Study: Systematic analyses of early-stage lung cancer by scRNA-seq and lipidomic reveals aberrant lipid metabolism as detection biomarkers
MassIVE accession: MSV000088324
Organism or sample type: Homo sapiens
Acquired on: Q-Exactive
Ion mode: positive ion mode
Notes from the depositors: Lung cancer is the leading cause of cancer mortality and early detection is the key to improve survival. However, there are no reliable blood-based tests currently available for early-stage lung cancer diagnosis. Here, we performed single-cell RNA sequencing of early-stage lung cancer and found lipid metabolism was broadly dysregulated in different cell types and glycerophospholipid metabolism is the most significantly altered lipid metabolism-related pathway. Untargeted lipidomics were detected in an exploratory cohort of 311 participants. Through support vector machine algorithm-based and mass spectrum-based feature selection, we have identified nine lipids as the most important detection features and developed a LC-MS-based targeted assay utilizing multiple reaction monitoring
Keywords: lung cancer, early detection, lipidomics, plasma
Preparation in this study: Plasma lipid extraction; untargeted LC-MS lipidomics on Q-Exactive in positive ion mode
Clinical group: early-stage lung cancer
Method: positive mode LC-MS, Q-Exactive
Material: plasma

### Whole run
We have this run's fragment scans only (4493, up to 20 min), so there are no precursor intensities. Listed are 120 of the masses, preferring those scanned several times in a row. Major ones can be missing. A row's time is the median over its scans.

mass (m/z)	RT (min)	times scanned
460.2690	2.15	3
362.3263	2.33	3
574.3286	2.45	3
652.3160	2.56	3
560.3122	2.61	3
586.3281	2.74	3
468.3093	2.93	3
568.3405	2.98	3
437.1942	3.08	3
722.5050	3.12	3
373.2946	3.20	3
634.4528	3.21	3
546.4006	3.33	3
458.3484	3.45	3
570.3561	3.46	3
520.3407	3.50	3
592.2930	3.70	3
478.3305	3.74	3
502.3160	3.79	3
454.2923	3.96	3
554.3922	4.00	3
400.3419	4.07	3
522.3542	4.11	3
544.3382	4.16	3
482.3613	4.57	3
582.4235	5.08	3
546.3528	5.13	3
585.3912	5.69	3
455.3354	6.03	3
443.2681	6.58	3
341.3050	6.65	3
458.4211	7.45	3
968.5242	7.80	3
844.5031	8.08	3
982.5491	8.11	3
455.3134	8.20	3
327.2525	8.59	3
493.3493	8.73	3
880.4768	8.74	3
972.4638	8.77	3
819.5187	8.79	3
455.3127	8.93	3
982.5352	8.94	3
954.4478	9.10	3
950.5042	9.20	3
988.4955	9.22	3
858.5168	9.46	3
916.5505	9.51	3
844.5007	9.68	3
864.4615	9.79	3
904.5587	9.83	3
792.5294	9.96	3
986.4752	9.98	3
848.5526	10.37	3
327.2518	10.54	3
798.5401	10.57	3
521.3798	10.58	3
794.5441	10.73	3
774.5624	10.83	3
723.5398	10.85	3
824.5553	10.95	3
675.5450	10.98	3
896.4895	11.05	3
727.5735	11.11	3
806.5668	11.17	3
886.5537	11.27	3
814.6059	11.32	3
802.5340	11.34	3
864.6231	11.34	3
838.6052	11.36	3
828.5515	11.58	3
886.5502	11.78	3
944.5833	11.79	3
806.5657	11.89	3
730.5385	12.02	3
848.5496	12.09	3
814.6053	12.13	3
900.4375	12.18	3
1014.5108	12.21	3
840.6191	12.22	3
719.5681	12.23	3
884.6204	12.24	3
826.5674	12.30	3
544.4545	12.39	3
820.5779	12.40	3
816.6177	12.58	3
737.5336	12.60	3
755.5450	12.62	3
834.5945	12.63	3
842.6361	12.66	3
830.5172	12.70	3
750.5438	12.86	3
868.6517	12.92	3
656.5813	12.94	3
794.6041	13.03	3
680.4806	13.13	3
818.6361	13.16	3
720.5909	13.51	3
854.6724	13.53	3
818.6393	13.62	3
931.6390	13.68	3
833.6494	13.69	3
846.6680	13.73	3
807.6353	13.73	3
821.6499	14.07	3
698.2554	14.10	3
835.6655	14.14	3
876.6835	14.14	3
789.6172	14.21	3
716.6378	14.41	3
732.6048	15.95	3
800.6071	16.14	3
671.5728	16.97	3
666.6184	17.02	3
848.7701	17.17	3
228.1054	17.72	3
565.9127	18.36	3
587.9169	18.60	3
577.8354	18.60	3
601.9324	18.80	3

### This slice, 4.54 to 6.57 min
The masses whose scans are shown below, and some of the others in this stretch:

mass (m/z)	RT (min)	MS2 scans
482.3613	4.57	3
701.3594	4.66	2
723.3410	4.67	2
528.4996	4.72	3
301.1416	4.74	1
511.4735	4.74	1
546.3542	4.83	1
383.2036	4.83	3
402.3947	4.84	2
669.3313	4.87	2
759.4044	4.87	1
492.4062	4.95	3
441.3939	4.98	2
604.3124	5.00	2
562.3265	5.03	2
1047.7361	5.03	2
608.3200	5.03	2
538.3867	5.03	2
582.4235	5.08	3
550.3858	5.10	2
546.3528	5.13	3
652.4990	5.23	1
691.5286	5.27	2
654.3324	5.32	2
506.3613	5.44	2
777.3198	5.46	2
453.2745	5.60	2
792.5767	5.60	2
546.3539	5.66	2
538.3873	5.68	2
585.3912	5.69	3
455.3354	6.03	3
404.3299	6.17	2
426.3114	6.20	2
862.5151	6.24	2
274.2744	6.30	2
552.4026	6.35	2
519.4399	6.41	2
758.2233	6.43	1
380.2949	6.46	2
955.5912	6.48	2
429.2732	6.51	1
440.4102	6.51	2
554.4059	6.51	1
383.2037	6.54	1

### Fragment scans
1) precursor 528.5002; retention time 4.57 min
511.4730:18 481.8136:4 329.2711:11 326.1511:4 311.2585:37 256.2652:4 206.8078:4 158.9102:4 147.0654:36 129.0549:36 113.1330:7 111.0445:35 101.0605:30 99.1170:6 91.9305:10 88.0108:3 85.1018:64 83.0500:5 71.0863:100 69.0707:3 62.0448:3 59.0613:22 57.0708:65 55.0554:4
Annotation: Likely formula C32H62O4 ([M+NH4]+, ion C32H66NO4+). Estimated probability 0.99.
Possible structures for C32H62O4 [M+NH4]+ (probability):
  0.23 bis(11-methyldodecyl) hexanedioate, CC(C)CCCCCCCCCCOC(=O)CCCCC(=O)OCCCCCCCCCCC(C)C
  0.06 ditridecyl hexanedioate, CCCCCCCCCCCCCOC(=O)CCCCC(=O)OCCCCCCCCCCCCC
  0.05 bis(3-butylnonyl) hexanedioate, CCCCCCC(CCCC)CCOC(=O)CCCCC(=O)OCCC(CCCC)CCCCCC
  0.66 not listed
Peak assignments:
  511.4730: C32H63O4+ (loss of NH3)
  329.2711: C19H37O4+ (loss of C13H29N)
  256.2652: C16H34NO+
  147.0654: C6H11O4+
  129.0549: C6H9O3+
  113.1330: C8H17+
  111.0445: C6H7O2+
  101.0605: C5H9O2+
  99.1170: C7H15+
  85.1018: C6H13+
  83.0500: C5H7O+
  71.0863: C5H11+
  57.0708: C4H9+

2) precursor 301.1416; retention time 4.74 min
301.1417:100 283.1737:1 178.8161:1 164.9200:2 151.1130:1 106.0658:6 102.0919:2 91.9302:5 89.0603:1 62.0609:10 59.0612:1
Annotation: Low-mass fragments fit 106.0658 C7H8N+, 89.0603 C4H9O2+, 62.0609 C2H8NO+, 59.0612 C2H7N2+.

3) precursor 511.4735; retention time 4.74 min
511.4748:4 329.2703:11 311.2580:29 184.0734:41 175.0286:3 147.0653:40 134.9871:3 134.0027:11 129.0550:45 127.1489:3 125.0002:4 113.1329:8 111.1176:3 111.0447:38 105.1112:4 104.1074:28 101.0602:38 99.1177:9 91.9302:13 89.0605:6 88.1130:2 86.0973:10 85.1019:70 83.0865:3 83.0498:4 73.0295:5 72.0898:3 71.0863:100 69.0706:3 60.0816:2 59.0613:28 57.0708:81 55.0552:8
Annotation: Low-mass fragments fit 113.1329 C8H17+, 104.1074 C5H14NO+, 99.1177 C7H15+, 89.0605 C4H9O2+, 86.0973 C5H12N+, 85.1019 C6H13+, 71.0863 C5H11+, 59.0613 C2H7N2+, 57.0708 C4H9+, 55.0552 C4H7+.

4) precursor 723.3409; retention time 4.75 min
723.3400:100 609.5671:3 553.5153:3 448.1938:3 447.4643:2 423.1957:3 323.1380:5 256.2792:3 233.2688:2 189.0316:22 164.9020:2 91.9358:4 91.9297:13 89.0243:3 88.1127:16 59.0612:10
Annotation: Best ion formula, uncertain: C35H58NaO10P2+. This scan alone may not settle the call.

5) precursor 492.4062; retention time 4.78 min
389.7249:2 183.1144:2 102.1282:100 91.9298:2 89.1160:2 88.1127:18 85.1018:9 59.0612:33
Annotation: Best ion formula, uncertain: C30H54NO4+. Estimated probability 0.65.
Peak assignments:
  102.1282: C6H16N+
  88.1127: C5H14N+
  85.1018: C6H13+

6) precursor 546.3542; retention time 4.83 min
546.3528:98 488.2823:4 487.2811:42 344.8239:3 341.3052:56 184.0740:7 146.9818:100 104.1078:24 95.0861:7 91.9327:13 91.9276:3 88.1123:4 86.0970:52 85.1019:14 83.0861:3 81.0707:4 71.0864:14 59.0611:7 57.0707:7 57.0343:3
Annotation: Likely formula C26H54NO7P ([M+Na]+, ion C26H54NNaO7P+). Estimated probability 0.98.
Peak assignments:
  546.3528: precursor
  487.2811: C23H45NaO7P+ (loss of C3H9N)
  341.3052: C21H41O3+
  146.9818: C2H5NaO4P+
  104.1078: C5H14NO+
  95.0861: C7H11+
  86.0970: C5H12N+
  85.1019: C6H13+
  81.0707: C6H9+
  71.0864: C5H11+
  57.0707: C4H9+

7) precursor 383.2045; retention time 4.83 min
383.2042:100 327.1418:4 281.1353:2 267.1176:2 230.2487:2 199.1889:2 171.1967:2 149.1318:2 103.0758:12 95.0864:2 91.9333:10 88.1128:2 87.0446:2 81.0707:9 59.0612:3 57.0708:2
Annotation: [M+Na]+ of C18H32O7, probably Tributyl citrate, CCCCOC(=O)CC(O)(CC(=O)OCCCC)C(=O)OCCCC. This ion alone may not settle the call. Estimated probability 0.76.
Peak assignments:
  383.2042: precursor
  327.1418: C14H24NaO7+ (loss of C4H8)
  281.1353: C13H22NaO5+ (loss of C5H10O2)
  103.0758: C5H11O2+ from *C(=O)OCCCC
  95.0864: C7H11+
  87.0446: C4H7O2+
  81.0707: C6H9+
  57.0708: C4H9+ from *CCCC

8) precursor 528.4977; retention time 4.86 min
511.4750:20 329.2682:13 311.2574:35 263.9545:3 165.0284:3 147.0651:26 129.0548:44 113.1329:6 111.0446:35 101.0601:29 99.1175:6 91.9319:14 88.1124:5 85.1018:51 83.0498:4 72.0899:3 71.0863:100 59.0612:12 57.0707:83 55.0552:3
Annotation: Likely formula C32H62O4 ([M+NH4]+, ion C32H66NO4+). Estimated probability 0.88.
Possible structures for C32H62O4 [M+NH4]+ (probability):
  0.16 bis(11-methyldodecyl) hexanedioate, CC(C)CCCCCCCCCCOC(=O)CCCCC(=O)OCCCCCCCCCCC(C)C
  0.12 ditridecyl hexanedioate, CCCCCCCCCCCCCOC(=O)CCCCC(=O)OCCCCCCCCCCCCC
  0.72 not listed
Peak assignments:
  511.4750: C32H63O4+ (loss of NH3)
  329.2682: C19H37O4+ (loss of C13H29N)
  147.0651: C6H11O4+
  129.0548: C6H9O3+
  113.1329: C8H17+
  111.0446: C6H7O2+
  101.0601: C5H9O2+
  99.1175: C7H15+
  85.1018: C6H13+
  83.0498: C5H7O+
  71.0863: C5H11+
  57.0707: C4H9+

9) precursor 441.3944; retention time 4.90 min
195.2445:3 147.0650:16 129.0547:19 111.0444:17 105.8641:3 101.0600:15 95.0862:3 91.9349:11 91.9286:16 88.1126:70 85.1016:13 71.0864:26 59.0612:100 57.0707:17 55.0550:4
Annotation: Likely formula C27H52O4 ([M+H]+, ion C27H53O4+). Some main peaks are unassigned, so the spectrum may be mixed.

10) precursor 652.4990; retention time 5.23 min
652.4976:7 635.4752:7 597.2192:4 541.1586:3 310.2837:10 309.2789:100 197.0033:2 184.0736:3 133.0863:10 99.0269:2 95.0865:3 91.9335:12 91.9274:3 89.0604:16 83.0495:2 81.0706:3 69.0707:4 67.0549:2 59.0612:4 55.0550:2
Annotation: [M+NH4]+ of C34H66O10; a weak lead is CCCCCCCCC=CCCCCCCCC(=O)OCCOCCOCCOCCOCCOCCOCCOCCO or something close to it. Estimated probability 0.56.
Peak assignments:
  652.4976: precursor
  635.4752: C34H67O10+ (loss of NH3)
  309.2789: C20H37O2+

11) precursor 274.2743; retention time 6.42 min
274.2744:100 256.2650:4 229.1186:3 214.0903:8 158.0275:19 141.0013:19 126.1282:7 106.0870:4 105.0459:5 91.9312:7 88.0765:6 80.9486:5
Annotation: The ion is C16H36NO2+.

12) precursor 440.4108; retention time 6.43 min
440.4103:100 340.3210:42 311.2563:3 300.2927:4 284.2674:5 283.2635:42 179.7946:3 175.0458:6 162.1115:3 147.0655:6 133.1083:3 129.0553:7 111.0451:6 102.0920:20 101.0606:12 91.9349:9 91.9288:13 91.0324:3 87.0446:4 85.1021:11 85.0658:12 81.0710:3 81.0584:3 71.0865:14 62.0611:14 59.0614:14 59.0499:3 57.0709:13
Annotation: Likely formula C27H53NO3 ([M+H]+, ion C27H54NO3+). This scan alone may not settle the call. Estimated probability 0.91.
Possible structures for C27H53NO3 [M+H]+ (probability):
  0.18 CCCCCCCCCCCCCCCC(=O)OCCN1C(C)(C)CC(O)CC1(C)C (in silico)
  0.82 not listed
Peak assignments:
  440.4103: precursor
  340.3210: C21H42NO2+ (loss of C6H12O)
  311.2563: C19H35O3+ (loss of C8H19N)
  300.2927: C18H38NO2+ (loss of C9H16O)
  283.2635: C18H35O2+ (loss of C9H19NO)
  162.1115: C7H16NO3+
  129.0553: C6H9O3+
  111.0451: C6H7O2+
  102.0920: C5H12NO+
  101.0606: C5H9O2+
  87.0446: C4H7O2+
  85.1021: C6H13+
  85.0658: C5H9O+
  81.0710: C6H9+
  71.0865: C5H11+
  62.0611: C2H8NO+
  59.0499: C3H7O+
  57.0709: C4H9+

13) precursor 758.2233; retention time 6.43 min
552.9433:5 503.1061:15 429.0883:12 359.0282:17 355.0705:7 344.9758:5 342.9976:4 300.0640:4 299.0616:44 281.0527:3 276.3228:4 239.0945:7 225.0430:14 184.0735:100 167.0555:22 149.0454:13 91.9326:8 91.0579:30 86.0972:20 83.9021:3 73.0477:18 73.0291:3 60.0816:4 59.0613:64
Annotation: Likely siloxane background ion. This scan alone may not settle the call. Estimated probability 0.93.

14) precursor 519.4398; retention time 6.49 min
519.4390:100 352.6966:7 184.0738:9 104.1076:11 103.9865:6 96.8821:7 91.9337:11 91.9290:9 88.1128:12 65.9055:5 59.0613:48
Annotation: The ion is C31H60NaO4+. This ion alone may not settle the call.

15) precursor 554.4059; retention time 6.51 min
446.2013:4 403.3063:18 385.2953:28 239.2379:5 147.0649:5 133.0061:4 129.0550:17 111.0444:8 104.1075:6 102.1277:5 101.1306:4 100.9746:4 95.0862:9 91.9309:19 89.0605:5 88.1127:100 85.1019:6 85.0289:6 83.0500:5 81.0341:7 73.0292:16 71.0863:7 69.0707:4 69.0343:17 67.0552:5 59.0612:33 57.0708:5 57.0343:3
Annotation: Low-mass fragments fit 104.1075 C5H14NO+, 95.0862 C7H11+, 88.1127 C5H14N+, 85.1019 C6H13+, 85.0289 C4H5O2+, 73.0292 C3H5O2+, 71.0863 C5H11+, 59.0612 C2H7N2+, 57.0708 C4H9+.

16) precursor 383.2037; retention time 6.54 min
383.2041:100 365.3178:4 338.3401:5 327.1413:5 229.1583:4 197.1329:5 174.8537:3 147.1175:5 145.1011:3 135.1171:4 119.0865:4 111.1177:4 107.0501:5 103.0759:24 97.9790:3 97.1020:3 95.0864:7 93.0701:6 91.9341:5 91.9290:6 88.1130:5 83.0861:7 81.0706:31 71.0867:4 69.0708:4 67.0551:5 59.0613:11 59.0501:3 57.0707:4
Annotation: [M+Na]+ of C18H32O7, probably Tributyl citrate, CCCCOC(=O)CC(O)(CC(=O)OCCCC)C(=O)OCCCC. Estimated probability 0.75.
Possible structures for C18H32O7 [M+Na]+ (probability):
  0.75 Tributyl citrate, CCCCOC(=O)CC(O)(CC(=O)OCCCC)C(=O)OCCCC
  0.25 not listed
Peak assignments:
  383.2041: precursor
  327.1413: C14H24NaO7+ (loss of C4H8)
  147.1175: C11H15+
  145.1011: C11H13+
  135.1171: C10H15+
  119.0865: C9H11+
  111.1177: C8H15+
  107.0501: C7H7O+
  103.0759: C5H11O2+ from *C(=O)OCCCC
  97.1020: C7H13+
  95.0864: C7H11+
  93.0701: C7H9+
  83.0861: C6H11+
  81.0706: C6H9+
  71.0867: C5H11+
  69.0708: C5H9+
  67.0551: C5H7+
  59.0501: C3H7O+
  57.0707: C4H9+ from *CCCC

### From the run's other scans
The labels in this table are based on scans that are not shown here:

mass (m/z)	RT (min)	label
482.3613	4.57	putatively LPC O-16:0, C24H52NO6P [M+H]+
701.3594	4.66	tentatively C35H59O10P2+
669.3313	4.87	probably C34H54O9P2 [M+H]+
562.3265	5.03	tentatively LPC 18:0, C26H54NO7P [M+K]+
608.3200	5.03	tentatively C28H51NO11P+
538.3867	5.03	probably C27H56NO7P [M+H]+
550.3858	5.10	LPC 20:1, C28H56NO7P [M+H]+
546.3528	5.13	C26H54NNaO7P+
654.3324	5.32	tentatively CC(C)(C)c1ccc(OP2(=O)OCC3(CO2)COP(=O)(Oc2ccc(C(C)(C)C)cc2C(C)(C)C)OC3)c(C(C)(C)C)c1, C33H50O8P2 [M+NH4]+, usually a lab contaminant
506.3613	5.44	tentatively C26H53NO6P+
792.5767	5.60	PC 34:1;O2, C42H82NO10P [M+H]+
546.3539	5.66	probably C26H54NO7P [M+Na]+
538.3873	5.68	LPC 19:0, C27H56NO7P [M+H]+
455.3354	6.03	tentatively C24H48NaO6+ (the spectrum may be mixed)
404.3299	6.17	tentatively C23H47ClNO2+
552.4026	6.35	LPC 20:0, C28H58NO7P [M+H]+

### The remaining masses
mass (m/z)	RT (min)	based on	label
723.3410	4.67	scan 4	tentatively C35H58NaO10P2+
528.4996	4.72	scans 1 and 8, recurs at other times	probably C32H62O4 [M+NH4]+ (perhaps background, or a peak's tail)
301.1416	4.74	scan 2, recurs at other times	no label (perhaps background, or a peak's tail)
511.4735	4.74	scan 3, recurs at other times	no label (perhaps background, or a peak's tail)
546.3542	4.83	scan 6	probably C26H54NO7P [M+Na]+
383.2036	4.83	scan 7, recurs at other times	likely Tributyl citrate, C18H32O7 [M+Na]+, usually a lab contaminant (perhaps background, or a peak's tail)
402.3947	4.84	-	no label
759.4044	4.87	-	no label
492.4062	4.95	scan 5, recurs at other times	tentatively C30H54NO4+ (perhaps background, or a peak's tail)
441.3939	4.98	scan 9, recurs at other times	probably C27H52O4 [M+H]+ (the spectrum may be mixed) (perhaps background, or a peak's tail)
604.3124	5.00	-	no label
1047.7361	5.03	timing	probably [2M+H]+ of the molecule that gives 562.3265 (tentatively LPC 18:0)
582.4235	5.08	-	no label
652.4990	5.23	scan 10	tentatively CCCCCCCCC=CCCCCCCCC(=O)OCCOCCOCCOCCOCCOCCOCCOCCO or an isomer, C34H66O10 [M+NH4]+, usually a lab contaminant
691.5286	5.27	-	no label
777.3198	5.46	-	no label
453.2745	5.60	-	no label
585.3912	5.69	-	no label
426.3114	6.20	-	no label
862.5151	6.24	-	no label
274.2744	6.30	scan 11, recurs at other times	probably C16H36NO2+ (perhaps background, or a peak's tail)
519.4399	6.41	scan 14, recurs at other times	probably C31H60NaO4+ (perhaps background, or a peak's tail)
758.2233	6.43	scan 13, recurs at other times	probably a siloxane background ion (perhaps background, or a peak's tail)
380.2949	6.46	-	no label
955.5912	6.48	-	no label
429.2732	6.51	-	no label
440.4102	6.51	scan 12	probably C27H53NO3 [M+H]+
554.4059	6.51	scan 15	no label
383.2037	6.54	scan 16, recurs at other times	likely Tributyl citrate, C18H32O7 [M+Na]+, usually a lab contaminant (perhaps background, or a peak's tail)

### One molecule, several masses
- At 5.03 min, 2 masses probably come from one molecule, tentatively LPC 18:0 (C26H54NO7P): 562.3265 [M+K]+ and 1047.7361 [2M+H]+.